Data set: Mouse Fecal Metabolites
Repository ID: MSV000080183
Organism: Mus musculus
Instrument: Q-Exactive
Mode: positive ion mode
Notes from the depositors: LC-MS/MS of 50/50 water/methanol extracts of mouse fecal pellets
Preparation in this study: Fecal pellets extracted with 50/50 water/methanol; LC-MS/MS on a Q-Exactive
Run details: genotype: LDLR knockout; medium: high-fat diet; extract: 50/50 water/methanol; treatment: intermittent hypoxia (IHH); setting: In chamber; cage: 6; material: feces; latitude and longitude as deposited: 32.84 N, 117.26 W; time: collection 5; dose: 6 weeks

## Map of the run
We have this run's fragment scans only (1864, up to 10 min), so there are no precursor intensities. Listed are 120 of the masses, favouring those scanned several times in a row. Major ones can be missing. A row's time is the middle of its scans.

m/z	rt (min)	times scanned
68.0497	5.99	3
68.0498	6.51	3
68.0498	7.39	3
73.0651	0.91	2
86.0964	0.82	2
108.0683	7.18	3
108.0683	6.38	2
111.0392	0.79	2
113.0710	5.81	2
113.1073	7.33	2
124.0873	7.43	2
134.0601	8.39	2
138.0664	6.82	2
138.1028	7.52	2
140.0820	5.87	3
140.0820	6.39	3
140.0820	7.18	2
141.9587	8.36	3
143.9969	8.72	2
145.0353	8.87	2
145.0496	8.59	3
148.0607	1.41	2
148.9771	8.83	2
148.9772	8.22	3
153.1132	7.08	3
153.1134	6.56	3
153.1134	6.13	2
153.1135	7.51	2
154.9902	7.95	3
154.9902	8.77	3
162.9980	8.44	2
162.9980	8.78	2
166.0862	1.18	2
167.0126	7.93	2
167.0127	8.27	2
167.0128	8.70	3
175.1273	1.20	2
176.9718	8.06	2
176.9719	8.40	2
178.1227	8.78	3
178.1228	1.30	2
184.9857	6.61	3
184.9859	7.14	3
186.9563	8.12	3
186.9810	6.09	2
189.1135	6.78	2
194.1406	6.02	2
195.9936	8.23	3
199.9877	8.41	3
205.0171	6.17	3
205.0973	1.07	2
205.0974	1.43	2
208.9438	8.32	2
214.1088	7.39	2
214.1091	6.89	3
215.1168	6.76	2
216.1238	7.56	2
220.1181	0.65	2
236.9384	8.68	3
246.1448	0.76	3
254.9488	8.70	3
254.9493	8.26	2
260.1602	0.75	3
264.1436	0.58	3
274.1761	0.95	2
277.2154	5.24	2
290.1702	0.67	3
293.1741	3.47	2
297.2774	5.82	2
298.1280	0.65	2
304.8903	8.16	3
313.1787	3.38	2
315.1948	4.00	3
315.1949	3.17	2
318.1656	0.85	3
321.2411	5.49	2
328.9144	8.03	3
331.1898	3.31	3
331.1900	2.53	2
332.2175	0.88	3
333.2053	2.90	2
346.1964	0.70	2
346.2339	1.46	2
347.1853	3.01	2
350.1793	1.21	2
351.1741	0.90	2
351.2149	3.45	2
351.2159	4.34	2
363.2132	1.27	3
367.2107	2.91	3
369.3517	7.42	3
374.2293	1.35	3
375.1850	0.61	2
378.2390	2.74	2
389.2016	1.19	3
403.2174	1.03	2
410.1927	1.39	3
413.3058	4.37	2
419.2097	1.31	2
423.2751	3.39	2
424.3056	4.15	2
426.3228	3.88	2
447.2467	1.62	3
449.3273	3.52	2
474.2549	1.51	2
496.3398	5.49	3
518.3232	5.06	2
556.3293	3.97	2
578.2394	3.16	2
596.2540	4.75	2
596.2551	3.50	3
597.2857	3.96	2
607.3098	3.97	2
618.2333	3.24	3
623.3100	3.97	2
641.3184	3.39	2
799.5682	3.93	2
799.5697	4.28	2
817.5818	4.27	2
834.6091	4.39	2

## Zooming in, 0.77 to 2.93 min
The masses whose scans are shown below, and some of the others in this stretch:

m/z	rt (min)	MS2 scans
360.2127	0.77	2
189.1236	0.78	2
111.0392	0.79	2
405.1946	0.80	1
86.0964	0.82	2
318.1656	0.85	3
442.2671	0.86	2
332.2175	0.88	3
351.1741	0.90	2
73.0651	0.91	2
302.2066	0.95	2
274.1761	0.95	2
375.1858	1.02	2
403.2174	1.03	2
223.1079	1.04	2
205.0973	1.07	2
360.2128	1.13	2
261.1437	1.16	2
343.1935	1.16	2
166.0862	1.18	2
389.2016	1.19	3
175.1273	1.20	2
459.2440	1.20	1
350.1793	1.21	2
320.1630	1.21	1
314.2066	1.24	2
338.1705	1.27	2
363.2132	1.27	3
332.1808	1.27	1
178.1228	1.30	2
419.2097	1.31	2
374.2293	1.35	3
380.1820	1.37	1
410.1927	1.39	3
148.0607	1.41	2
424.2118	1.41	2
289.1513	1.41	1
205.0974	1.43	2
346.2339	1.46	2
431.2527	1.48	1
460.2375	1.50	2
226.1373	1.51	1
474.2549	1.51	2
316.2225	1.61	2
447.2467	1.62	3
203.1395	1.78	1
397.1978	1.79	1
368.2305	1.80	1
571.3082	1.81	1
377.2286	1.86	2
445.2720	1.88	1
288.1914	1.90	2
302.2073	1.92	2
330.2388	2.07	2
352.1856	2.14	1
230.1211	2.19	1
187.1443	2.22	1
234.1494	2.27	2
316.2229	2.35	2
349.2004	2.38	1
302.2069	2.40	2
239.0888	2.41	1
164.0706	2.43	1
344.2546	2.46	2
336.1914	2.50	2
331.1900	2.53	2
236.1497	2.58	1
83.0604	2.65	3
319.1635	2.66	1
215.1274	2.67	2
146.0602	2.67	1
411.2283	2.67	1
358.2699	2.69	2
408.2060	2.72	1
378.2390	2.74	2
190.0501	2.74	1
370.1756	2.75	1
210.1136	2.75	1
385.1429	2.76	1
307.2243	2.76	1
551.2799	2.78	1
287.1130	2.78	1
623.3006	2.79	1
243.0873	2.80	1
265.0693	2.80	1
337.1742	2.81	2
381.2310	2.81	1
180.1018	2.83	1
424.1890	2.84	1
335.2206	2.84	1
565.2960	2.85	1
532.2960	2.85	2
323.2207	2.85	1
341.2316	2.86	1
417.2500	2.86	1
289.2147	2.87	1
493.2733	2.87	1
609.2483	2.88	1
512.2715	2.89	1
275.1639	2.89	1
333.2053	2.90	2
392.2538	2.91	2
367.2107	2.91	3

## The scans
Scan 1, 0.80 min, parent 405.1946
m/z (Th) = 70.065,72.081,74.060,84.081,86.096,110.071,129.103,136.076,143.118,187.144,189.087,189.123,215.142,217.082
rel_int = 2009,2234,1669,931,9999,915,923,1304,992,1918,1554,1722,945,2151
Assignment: Ion formula probably C16H29N4O8+. A better scan would help confirm this. Confidence 0.57.
Assigned peaks:
70.065 C4H8N+
72.081 C4H10N+
74.060 C3H8NO+
84.081 C5H10N+
86.096 C5H12N+
110.071 C5H8N3+
129.103 C6H13N2O+
136.076 C8H10NO+
143.118 C7H15N2O+
187.144 C9H19N2O2+
189.087 C7H13N2O4+
189.123 C8H17N2O3+
217.082 C8H13N2O5+

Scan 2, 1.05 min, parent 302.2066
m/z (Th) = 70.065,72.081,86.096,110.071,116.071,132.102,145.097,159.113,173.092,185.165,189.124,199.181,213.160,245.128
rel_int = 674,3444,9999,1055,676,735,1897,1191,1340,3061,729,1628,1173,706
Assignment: [M+H]+ of C14H27N3O4; a weak lead is Val-Ala-Ile, CCC(C)C(NC(=O)C(C)NC(=O)C(N)C(C)C)C(=O)O or something close to it. Confidence 0.51. Class: Polypeptides.
Assigned peaks:
70.065 C4H8N+
72.081 C4H10N+
86.096 C5H12N+
110.071 C5H8N3+
116.071 C5H10NO2+
132.102 C6H14NO2+
145.097 C6H13N2O2+
159.113 C7H15N2O2+
173.092 C7H13N2O3+
185.165 C10H21N2O+
189.124 C8H17N2O3+
199.181 C11H23N2O+
213.160 C11H21N2O2+

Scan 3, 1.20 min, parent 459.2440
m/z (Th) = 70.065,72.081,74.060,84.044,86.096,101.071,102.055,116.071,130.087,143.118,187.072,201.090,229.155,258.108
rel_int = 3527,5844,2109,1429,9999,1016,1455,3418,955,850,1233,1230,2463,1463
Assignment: Ion formula probably C20H35N4O8+. This ion alone may not settle the call. Confidence 0.74.
Assigned peaks:
70.065 C4H8N+
72.081 C4H10N+
74.060 C3H8NO+
84.044 C4H6NO+
86.096 C5H12N+
101.071 C4H9N2O+
102.055 C4H8NO2+
116.071 C5H10NO2+
130.087 C6H12NO2+
143.118 C7H15N2O+
187.072 C7H11N2O4+
201.090 C13H13O2+
229.155 C11H21N2O3+
258.108 C10H16N3O5+

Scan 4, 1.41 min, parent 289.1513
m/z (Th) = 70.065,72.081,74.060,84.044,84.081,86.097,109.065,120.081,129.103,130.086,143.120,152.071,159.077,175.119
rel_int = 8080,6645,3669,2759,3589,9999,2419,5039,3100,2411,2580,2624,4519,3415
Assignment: C14H22N2NaO3+; most likely C14H22N2O3 as [M+Na]+. No structure assigned. Confidence 0.88. Class: Phenols. This ion alone may not settle the call.
Assigned peaks:
70.065 C4H8N+
72.081 C4H10N+
74.060 C3H8NO+
84.044 C4H6NO+
84.081 C5H10N+
86.097 C5H12N+
109.065 C7H9O+
120.081 C8H10N+
129.103 C6H13N2O+
130.086 C6H12NO2+
152.071 C8H10NO2+
159.077 C6H11N2O3+

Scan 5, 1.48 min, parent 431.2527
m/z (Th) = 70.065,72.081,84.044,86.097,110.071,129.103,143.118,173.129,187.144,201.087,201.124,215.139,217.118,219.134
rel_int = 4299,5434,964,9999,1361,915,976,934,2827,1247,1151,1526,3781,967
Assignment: [M+H]+ of C19H34N4O7; a weak lead is CCC(C)C(N)C(=O)NC(C)C(=O)NC(C(=O)NC(CCC(=O)O)C(=O)O)C(C)C or something close to it. Confidence 0.51.
Assigned peaks:
70.065 C4H8N+
72.081 C4H10N+
84.044 C4H6NO+
86.097 C5H12N+
110.071 C5H8N3+
129.103 C6H13N2O+
143.118 C7H15N2O+
173.129 C8H17N2O2+
187.144 C9H19N2O2+
201.087 C8H13N2O4+
201.124 C9H17N2O3+
215.139 C10H19N2O3+
217.118 C9H17N2O4+
219.134 C9H19N2O4+

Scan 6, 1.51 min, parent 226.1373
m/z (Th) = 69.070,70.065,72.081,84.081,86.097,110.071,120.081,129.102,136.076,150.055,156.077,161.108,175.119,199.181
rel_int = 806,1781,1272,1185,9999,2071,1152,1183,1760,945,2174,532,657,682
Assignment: Formula candidates: C11H20N3S+, score 0.22. Low-mass fragments fit 120.081 C8H10N+, 86.097 C5H12N+, 84.081 C5H10N+, 72.081 C4H10N+, 70.065 C4H8N+, 69.070 C5H9+. Possible markers: 86.097 (leucine or isoleucine immonium), 70.065 (proline immonium).

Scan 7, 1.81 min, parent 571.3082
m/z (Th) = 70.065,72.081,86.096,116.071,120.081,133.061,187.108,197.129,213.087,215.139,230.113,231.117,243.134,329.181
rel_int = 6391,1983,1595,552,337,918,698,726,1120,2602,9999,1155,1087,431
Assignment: Ion formula probably C25H43N6O9+. This ion alone may not settle the call. Confidence 0.54.
Assigned peaks:
70.065 C4H8N+
72.081 C4H10N+
86.096 C5H12N+
116.071 C5H10NO2+
133.061 C4H9N2O3+
187.108 C8H15N2O3+
197.129 C10H17N2O2+
215.139 C10H19N2O3+
230.113 C9H16N3O4+

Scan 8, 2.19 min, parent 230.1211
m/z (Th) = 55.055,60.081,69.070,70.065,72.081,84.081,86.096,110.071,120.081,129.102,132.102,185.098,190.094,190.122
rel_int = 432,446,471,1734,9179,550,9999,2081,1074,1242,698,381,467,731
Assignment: Formula candidates: C11H20NO2S+, score 0.78. If C11H20NO2S+: peaks explained: 132.102 C6H14NO2+, 120.081 C8H10N+, 86.096 C5H12N+, 84.081 C5H10N+, 72.081 C4H10N+, 70.065 C4H8N+, 69.070 C5H9+, 60.081 C3H10N+, 55.055 C4H7+.

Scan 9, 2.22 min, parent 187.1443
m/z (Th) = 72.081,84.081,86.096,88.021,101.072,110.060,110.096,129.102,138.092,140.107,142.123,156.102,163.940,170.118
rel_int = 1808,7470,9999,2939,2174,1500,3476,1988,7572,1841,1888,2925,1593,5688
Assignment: C9H19N2O2+; most likely C9H18N2O2 as [M+H]+. No structure assigned. Confidence 0.77.
Candidates for C9H18N2O2 [M+H]+, with the chance of each:
CC(=O)CC(=O)NCCCCCN (in silico) (10%)
something else (90%)
Assigned peaks:
72.081 C4H10N+
84.081 C5H10N+
86.096 C5H12N+
101.072 C4H9N2O+
110.060 C6H8NO+
110.096 C7H12N+
129.102 C6H13N2O+
138.092 C8H12NO+
140.107 C8H14NO+
142.123 C8H16NO+
156.102 C8H14NO2+
170.118 C9H16NO2+

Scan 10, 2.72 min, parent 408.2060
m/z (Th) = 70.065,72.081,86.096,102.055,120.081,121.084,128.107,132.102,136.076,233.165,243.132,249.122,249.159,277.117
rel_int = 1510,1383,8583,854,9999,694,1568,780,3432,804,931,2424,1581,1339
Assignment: Low-mass fragments fit 120.081 C8H10N+, 102.055 C4H8NO2+, 86.096 C5H12N+, 72.081 C4H10N+, 70.065 C4H8N+. Possible markers: 120.081 (phenylalanine immonium), 86.096 (leucine or isoleucine immonium), 70.065 (proline immonium).

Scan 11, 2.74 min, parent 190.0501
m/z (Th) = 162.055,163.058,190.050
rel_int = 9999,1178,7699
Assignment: Likely Kynurenic acid, O=C(O)c1cc(=O)c2ccccc2[nH]1 (C10H7NO3, [M+H]+). Confidence 0.79. Class: Quinolines and derivatives.
Candidates for C10H7NO3 [M+H]+, with the chance of each:
Kynurenic acid, O=C(O)c1cc(=O)c2ccccc2[nH]1 (79%)
8-hydroxy-2-quinolinecarboxylic acid, O=C(O)c1ccc2cccc(O)c2n1 (5%)
something else (16%)
Assigned peaks:
162.055 C9H8NO2+
190.050 C10H8NO3+ precursor

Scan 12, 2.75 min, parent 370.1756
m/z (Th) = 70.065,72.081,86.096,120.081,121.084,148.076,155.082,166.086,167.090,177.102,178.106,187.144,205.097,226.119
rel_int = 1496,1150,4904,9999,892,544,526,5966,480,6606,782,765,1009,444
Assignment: [M+H]+ of C20H23N3O4; a weak lead is Gly-Phe-Phe, NCC(=O)NC(Cc1ccccc1)C(=O)NC(Cc1ccccc1)C(=O)O or something close to it. Confidence 0.66. Class: Carboxylic acids and derivatives.
Assigned peaks:
70.065 C4H8N+
72.081 C4H10N+
86.096 C5H12N+
120.081 C8H10N+
148.076 C9H10NO+
155.082 C7H11N2O2+
166.086 C9H12NO2+
177.102 C10H13N2O+
205.097 C11H13N2O2+
226.119 C10H16N3O3+

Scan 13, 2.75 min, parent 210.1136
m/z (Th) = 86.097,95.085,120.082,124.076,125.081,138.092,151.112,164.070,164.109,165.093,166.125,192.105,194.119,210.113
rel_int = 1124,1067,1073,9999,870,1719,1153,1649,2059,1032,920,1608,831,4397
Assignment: C11H16NO3+; most likely C11H15NO3 as [M+H]+. No structure assigned. Confidence 0.79.
Assigned peaks:
86.097 C5H12N+
95.085 C7H11+
124.076 C7H10NO+
138.092 C8H12NO+
151.112 C10H15O+
164.070 C9H10NO2+
210.113 C11H16NO3+ precursor

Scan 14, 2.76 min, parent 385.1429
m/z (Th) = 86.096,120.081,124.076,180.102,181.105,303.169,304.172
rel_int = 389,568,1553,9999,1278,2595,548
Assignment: Formula candidates: C17H25N2O6S+, score 0.28. Low-mass fragments fit 120.081 C8H10N+.

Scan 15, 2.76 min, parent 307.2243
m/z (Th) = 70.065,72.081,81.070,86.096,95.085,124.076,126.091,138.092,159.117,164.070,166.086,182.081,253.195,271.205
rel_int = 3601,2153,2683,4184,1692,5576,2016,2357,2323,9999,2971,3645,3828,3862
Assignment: Mass differences fit 2 H2O to 271.205. Low-mass fragments fit 95.085 C7H11+, 86.096 C5H12N+, 81.070 C6H9+, 72.081 C4H10N+, 70.065 C4H8N+. Possible markers: 86.096 (leucine or isoleucine immonium), 70.065 (proline immonium).

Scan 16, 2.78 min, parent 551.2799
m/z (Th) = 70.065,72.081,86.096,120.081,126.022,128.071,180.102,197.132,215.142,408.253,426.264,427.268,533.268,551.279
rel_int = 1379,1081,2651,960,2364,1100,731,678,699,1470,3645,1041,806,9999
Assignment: Mass differences fit H2O to 533.268. Low-mass fragments fit 120.081 C8H10N+, 86.096 C5H12N+, 72.081 C4H10N+, 70.065 C4H8N+. Possible markers: 120.081 (phenylalanine immonium), 86.096 (leucine or isoleucine immonium), 70.065 (proline immonium).

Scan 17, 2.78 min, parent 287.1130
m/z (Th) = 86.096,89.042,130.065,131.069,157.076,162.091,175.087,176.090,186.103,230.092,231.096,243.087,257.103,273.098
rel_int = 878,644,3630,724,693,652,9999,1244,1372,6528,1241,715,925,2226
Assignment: Ion formula probably C14H15N4O3+. Confidence 0.88.
Assigned peaks:
130.065 C9H8N+
157.076 C10H9N2+
162.091 C10H12NO+
175.087 C10H11N2O+
186.103 C11H12N3+
230.092 C12H12N3O2+
243.087 C12H11N4O2+
257.103 C13H13N4O2+
273.098 C13H13N4O3+

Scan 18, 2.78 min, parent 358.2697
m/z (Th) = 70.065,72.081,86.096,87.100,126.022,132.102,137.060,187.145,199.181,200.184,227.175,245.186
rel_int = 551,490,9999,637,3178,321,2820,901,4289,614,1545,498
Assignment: C18H36N3O4+; most likely C18H35N3O4 as [M+H]+. No structure assigned. Confidence 0.94.
Candidates for C18H35N3O4 [M+H]+, with the chance of each:
Leu-leu-leu, CC(C)CC(N)C(=O)NC(CC(C)C)C(=O)NC(CC(C)C)C(=O)O (15%)
Ile-Ile-Ile, CCC(C)C(N)C(=O)NC(C(=O)NC(C(=O)O)C(C)CC)C(C)CC (4%)
something else (81%)
Assigned peaks:
70.065 C4H8N+
72.081 C4H10N+
86.096 C5H12N+
137.060 C8H9O2+
187.145 C9H19N2O2+
199.181 C11H23N2O+
227.175 C12H23N2O2+
245.186 C12H25N2O3+

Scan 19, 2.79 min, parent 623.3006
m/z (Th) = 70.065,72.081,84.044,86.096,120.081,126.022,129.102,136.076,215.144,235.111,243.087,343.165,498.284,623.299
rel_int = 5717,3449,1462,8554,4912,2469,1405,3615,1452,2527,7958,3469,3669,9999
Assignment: Low-mass fragments fit 120.081 C8H10N+, 86.096 C5H12N+, 84.044 C4H6NO+, 72.081 C4H10N+, 70.065 C4H8N+. Possible markers: 120.081 (phenylalanine immonium), 86.096 (leucine or isoleucine immonium), 84.044 (glutamate or glutamine fragment).

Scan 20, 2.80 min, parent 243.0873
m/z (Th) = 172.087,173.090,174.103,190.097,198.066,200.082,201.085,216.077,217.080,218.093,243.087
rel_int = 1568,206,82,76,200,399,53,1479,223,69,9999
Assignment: C12H10N4O2, seen as [M+H]+. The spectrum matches lumichrome, Cc1cc2nc3[nH]c(=O)[nH]c(=O)c3nc2cc1C (MSI level 2). Belongs to Pteridines and derivatives.
Assigned peaks:
172.087 C10H10N3+
198.066 C11H8N3O+
200.082 C11H10N3O+
216.077 C11H10N3O2+
243.087 C12H11N4O2+ precursor

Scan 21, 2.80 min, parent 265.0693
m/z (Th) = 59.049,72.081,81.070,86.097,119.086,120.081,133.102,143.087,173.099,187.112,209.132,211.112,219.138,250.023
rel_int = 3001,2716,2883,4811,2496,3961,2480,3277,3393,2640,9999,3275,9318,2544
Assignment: Comes out with scan 20, and together they fit one molecule, C12H10N4O2, as [M+H]+ there and [M+Na]+ here. Going by this scan only: Low-mass fragments fit 119.086 C9H11+, 86.097 C5H12N+, 81.070 C6H9+, 72.081 C4H10N+, 59.049 C3H7O+. Possible markers: 86.097 (leucine or isoleucine immonium).

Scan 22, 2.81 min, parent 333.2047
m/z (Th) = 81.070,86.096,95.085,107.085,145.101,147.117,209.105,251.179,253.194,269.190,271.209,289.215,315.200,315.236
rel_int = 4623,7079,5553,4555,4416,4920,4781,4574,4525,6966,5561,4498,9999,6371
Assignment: Mass differences fit CO2 to 289.215, CH2O2 + H2O to 269.190. Low-mass fragments fit 147.117 C11H15+, 145.101 C11H13+, 107.085 C8H11+, 95.085 C7H11+, 86.096 C5H12N+, 81.070 C6H9+. Possible markers: 86.096 (leucine or isoleucine immonium).

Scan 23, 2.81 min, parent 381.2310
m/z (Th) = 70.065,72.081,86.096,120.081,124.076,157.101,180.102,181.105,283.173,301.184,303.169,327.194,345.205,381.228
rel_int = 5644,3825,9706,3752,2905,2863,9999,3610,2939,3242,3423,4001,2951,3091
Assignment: Low-mass fragments fit 157.101 C12H13+, 120.081 C8H10N+, 86.096 C5H12N+, 72.081 C4H10N+, 70.065 C4H8N+. Possible markers: 120.081 (phenylalanine immonium), 86.096 (leucine or isoleucine immonium), 70.065 (proline immonium).

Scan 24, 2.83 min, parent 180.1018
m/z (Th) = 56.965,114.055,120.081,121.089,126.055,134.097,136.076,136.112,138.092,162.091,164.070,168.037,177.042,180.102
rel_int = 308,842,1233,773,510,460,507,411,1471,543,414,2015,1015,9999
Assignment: The ion is C10H14NO2+. Confidence 0.95.
Assigned peaks:
114.055 C5H8NO2+
120.081 C8H10N+
121.089 C8H11N+•
126.055 C6H8NO2+
134.097 C9H12N+
136.076 C8H10NO+
136.112 C9H14N+
138.092 C8H12NO+
162.091 C10H12NO+
164.070 C9H10NO2+
180.102 C10H14NO2+ precursor

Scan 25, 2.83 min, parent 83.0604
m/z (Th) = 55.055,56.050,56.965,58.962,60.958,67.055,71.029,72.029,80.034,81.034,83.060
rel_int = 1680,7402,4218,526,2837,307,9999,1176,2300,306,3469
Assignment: The ion is C4H7N2+. A better scan would help confirm this. Some main peaks are unassigned, so the spectrum may be mixed.

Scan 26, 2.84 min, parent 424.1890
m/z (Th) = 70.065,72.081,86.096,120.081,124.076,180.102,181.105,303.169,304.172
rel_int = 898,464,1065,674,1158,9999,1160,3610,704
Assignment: Formula candidates: C20H30N3O5S+, score 0.16. Low-mass fragments fit 120.081 C8H10N+, 86.096 C5H12N+, 70.065 C4H8N+.

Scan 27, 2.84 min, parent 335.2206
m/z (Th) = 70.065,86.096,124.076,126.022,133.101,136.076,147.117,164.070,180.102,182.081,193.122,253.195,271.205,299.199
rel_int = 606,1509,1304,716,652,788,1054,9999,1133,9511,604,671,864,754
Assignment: Low-mass fragments fit 147.117 C11H15+, 133.101 C10H13+, 86.096 C5H12N+, 70.065 C4H8N+. Possible markers: 86.096 (leucine or isoleucine immonium).

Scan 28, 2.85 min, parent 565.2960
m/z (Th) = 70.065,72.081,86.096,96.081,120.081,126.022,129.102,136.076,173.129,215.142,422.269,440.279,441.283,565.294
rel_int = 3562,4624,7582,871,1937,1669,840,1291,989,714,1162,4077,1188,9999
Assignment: Formula candidates: C25H45N2O12+, score 0.29. Low-mass fragments fit 120.081 C8H10N+, 96.081 C6H10N+, 86.096 C5H12N+, 72.081 C4H10N+, 70.065 C4H8N+. Possible markers: 120.081 (phenylalanine immonium), 86.096 (leucine or isoleucine immonium), 70.065 (proline immonium).

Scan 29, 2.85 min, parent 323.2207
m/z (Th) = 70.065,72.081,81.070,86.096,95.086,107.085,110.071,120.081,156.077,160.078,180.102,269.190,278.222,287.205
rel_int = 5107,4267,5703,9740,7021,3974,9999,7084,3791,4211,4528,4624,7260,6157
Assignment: Mass differences fit 3 H2O to 269.190. Low-mass fragments fit 120.081 C8H10N+, 107.085 C8H11+, 95.086 C7H11+, 86.096 C5H12N+, 81.070 C6H9+, 72.081 C4H10N+, 70.065 C4H8N+. Possible markers: 120.081 (phenylalanine immonium), 86.096 (leucine or isoleucine immonium), 70.065 (proline immonium).

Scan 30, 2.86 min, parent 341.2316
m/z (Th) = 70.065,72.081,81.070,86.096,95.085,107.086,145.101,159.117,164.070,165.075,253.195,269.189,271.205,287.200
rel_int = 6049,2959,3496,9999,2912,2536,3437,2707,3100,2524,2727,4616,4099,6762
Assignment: Mass differences fit 3 H2O to 287.200. Low-mass fragments fit 159.117 C12H15+, 145.101 C11H13+, 107.086 C8H11+, 95.085 C7H11+, 86.096 C5H12N+, 81.070 C6H9+, 72.081 C4H10N+, 70.065 C4H8N+. Possible markers: 86.096 (leucine or isoleucine immonium), 70.065 (proline immonium).

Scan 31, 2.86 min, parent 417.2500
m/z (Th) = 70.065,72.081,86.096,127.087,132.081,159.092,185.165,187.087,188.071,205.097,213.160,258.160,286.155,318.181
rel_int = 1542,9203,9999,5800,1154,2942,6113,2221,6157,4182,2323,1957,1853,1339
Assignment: [M+H]+ of C22H32N4O4; a weak lead is CC(C)CC(NC(=O)C(N)C(C)C)C(=O)NC(Cc1c[nH]c2ccccc12)C(=O)O or something close to it. Confidence 0.52. Class: Polypeptides.
Candidates for C22H32N4O4 [M+H]+, with the chance of each:
CC(C)CC(NC(=O)C(N)C(C)C)C(=O)NC(Cc1c[nH]c2ccccc12)C(=O)O (14%)
CCC(C)C(NC(=O)C(N)C(C)C)C(=O)NC(Cc1c[nH]c2ccccc12)C(=O)O (5%)
something else (81%)
Assigned peaks:
70.065 C4H8N+
72.081 C4H10N+
86.096 C5H12N+
127.087 C6H11N2O+
132.081 C9H10N+
159.092 C10H11N2+
185.165 C10H21N2O+
187.087 C11H11N2O+
188.071 C11H10NO2+
205.097 C11H13N2O2+
213.160 C11H21N2O2+
258.160 C15H20N3O+
286.155 C16H20N3O2+
318.181 C17H24N3O3+

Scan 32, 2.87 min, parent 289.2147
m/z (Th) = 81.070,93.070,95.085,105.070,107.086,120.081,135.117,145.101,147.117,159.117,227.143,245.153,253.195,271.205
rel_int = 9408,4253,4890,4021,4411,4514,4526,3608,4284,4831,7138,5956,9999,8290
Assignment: Mass differences fit H2O to 271.205, 2 H2O to 253.195. Low-mass fragments fit 159.117 C12H15+, 147.117 C11H15+, 145.101 C11H13+, 135.117 C10H15+, 107.086 C8H11+, 105.070 C8H9+, 95.085 C7H11+, 93.070 C7H9+, 81.070 C6H9+.

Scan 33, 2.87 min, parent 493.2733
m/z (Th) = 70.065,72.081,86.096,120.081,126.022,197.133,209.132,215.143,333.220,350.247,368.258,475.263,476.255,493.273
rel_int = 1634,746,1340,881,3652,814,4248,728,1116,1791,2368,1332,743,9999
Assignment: Formula candidates: C26H41N2O5S+, score 0.43. Mass differences fit H2O to 475.263. Low-mass fragments fit 120.081 C8H10N+, 86.096 C5H12N+, 72.081 C4H10N+, 70.065 C4H8N+. Possible markers: 120.081 (phenylalanine immonium), 86.096 (leucine or isoleucine immonium), 70.065 (proline immonium).

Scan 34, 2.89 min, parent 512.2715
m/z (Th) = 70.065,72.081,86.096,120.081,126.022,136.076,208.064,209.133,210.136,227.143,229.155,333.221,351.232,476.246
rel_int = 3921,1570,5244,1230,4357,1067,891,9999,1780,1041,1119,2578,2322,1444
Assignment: Ion formula probably C26H42NO7S+. Confidence 0.78. Class: Steroids and steroid derivatives.
Assigned peaks:
70.065 C4H8N+
72.081 C4H10N+
86.096 C5H12N+
120.081 C8H10N+
126.022 C2H8NO3S+
136.076 C8H10NO+
208.064 C7H14NO4S+
209.133 C16H17+
227.143 C16H19O+
333.221 C24H29O+
351.232 C24H31O2+
476.246 C26H38NO5S+

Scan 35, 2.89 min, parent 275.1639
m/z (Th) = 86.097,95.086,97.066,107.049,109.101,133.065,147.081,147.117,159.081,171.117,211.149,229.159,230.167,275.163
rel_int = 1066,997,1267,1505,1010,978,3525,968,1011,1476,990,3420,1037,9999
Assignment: Mass differences fit CH2O2 to 229.159, CH2O2 + H2O to 211.149. Low-mass fragments fit 171.117 C13H15+, 147.117 C11H15+, 109.101 C8H13+, 97.066 C6H9O+, 95.086 C7H11+, 86.097 C5H12N+. Possible markers: 86.097 (leucine or isoleucine immonium).

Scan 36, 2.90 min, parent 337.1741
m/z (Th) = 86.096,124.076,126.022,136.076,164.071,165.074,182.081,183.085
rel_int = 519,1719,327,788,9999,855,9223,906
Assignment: C17H25N2O5+; most likely C17H24N2O5 as [M+H]+. No structure assigned. A better scan would help confirm this. Confidence 0.77.
Assigned peaks:
86.096 C5H12N+
124.076 C7H10NO+
136.076 C8H10NO+
164.071 C9H10NO2+
182.081 C9H12NO3+

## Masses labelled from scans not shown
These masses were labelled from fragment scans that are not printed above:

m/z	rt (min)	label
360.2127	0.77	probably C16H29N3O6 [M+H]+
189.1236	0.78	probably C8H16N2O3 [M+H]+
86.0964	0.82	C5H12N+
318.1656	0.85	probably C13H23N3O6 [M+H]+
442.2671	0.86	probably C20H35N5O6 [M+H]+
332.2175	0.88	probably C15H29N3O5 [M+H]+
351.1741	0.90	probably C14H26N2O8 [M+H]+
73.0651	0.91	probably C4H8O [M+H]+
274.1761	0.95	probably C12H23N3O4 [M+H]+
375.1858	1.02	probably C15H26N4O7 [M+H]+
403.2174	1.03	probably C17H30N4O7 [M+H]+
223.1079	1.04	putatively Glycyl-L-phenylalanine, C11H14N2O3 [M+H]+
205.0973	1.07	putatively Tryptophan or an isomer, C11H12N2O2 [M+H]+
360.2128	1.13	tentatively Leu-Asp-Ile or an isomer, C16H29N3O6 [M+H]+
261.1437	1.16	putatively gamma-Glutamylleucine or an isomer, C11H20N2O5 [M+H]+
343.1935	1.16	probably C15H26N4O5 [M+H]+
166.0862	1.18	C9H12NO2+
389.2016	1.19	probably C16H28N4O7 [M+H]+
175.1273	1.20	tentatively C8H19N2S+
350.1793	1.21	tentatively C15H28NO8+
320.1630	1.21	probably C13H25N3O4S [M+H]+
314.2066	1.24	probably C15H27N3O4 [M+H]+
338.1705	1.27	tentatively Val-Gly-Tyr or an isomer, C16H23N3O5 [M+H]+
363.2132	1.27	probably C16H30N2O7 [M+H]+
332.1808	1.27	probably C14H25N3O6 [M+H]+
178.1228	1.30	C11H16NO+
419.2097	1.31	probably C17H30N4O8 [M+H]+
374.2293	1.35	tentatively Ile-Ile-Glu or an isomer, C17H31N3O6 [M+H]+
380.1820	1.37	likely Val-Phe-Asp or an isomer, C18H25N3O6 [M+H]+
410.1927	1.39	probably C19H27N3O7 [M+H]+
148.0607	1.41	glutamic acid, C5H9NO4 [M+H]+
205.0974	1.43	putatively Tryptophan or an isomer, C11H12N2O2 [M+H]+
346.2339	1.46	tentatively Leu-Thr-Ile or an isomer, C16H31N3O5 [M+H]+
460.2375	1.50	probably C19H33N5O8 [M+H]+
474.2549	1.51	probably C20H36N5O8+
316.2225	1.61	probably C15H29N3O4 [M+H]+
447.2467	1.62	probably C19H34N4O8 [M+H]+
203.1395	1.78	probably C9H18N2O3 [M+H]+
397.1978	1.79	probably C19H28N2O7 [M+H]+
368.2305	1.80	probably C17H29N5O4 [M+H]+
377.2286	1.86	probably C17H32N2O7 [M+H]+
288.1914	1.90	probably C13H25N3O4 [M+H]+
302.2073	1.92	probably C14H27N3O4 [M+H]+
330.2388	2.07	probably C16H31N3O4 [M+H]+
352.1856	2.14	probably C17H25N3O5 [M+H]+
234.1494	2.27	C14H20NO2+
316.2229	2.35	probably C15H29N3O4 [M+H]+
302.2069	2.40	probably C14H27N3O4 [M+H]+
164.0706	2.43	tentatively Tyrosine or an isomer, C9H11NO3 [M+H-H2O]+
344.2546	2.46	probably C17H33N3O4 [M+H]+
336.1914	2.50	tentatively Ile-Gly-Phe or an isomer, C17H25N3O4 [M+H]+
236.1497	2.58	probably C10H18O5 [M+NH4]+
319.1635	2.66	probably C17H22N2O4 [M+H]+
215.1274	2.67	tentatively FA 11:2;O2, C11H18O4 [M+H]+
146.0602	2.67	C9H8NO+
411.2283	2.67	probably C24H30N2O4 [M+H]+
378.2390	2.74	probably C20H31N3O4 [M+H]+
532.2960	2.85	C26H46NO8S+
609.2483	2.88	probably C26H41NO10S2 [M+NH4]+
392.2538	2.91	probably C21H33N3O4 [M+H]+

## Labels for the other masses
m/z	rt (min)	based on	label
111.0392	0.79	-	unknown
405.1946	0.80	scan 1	tentatively C16H29N4O8+
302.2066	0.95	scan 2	tentatively Val-Ala-Ile or an isomer, C14H27N3O4 [M+H]+
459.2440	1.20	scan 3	tentatively C20H35N4O8+
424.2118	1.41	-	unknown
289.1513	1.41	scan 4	probably C14H22N2O3 [M+Na]+
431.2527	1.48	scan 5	tentatively CCC(C)C(N)C(=O)NC(C)C(=O)NC(C(=O)NC(CCC(=O)O)C(=O)O)C(C)C or an isomer, C19H34N4O7 [M+H]+
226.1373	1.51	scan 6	unknown
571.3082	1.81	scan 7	tentatively C25H43N6O9+
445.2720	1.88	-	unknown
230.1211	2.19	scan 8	unknown
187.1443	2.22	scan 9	probably C9H18N2O2 [M+H]+
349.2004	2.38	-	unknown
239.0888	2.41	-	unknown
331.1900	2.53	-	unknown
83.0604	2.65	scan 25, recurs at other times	probably C4H7N2+ (the spectrum may be mixed) (perhaps background, or a peak's tail)
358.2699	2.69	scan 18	probably C18H35N3O4 [M+H]+
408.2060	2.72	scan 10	unknown
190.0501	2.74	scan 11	likely Kynurenic acid, C10H7NO3 [M+H]+
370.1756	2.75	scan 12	tentatively Gly-Phe-Phe or an isomer, C20H23N3O4 [M+H]+
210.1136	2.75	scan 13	probably C11H15NO3 [M+H]+
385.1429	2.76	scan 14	unknown
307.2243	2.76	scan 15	unknown
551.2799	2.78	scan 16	unknown
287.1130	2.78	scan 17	tentatively C14H15N4O3+
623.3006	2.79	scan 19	unknown
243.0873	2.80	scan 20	putatively lumichrome, C12H10N4O2 [M+H]+
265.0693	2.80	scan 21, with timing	probably [M+Na]+ of the molecule that gives 243.0873 (putatively lumichrome)
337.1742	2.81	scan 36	probably C17H24N2O5 [M+H]+
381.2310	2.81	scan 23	unknown
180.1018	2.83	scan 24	C10H14NO2+
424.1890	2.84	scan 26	unknown
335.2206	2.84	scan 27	unknown
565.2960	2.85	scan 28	unknown
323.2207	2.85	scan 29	unknown
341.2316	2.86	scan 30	unknown
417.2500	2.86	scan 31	tentatively CC(C)CC(NC(=O)C(N)C(C)C)C(=O)NC(Cc1c[nH]c2ccccc12)C(=O)O or an isomer, C22H32N4O4 [M+H]+
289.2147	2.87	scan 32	unknown
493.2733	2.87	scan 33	unknown
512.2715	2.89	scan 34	tentatively C26H42NO7S+
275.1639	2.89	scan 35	unknown
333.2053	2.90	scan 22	unknown
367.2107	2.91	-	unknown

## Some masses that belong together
- At 2.80 min, 2 masses probably come from one molecule, putatively lumichrome (C12H10N4O2): 243.0873 [M+H]+ and 265.0693 [M+Na]+.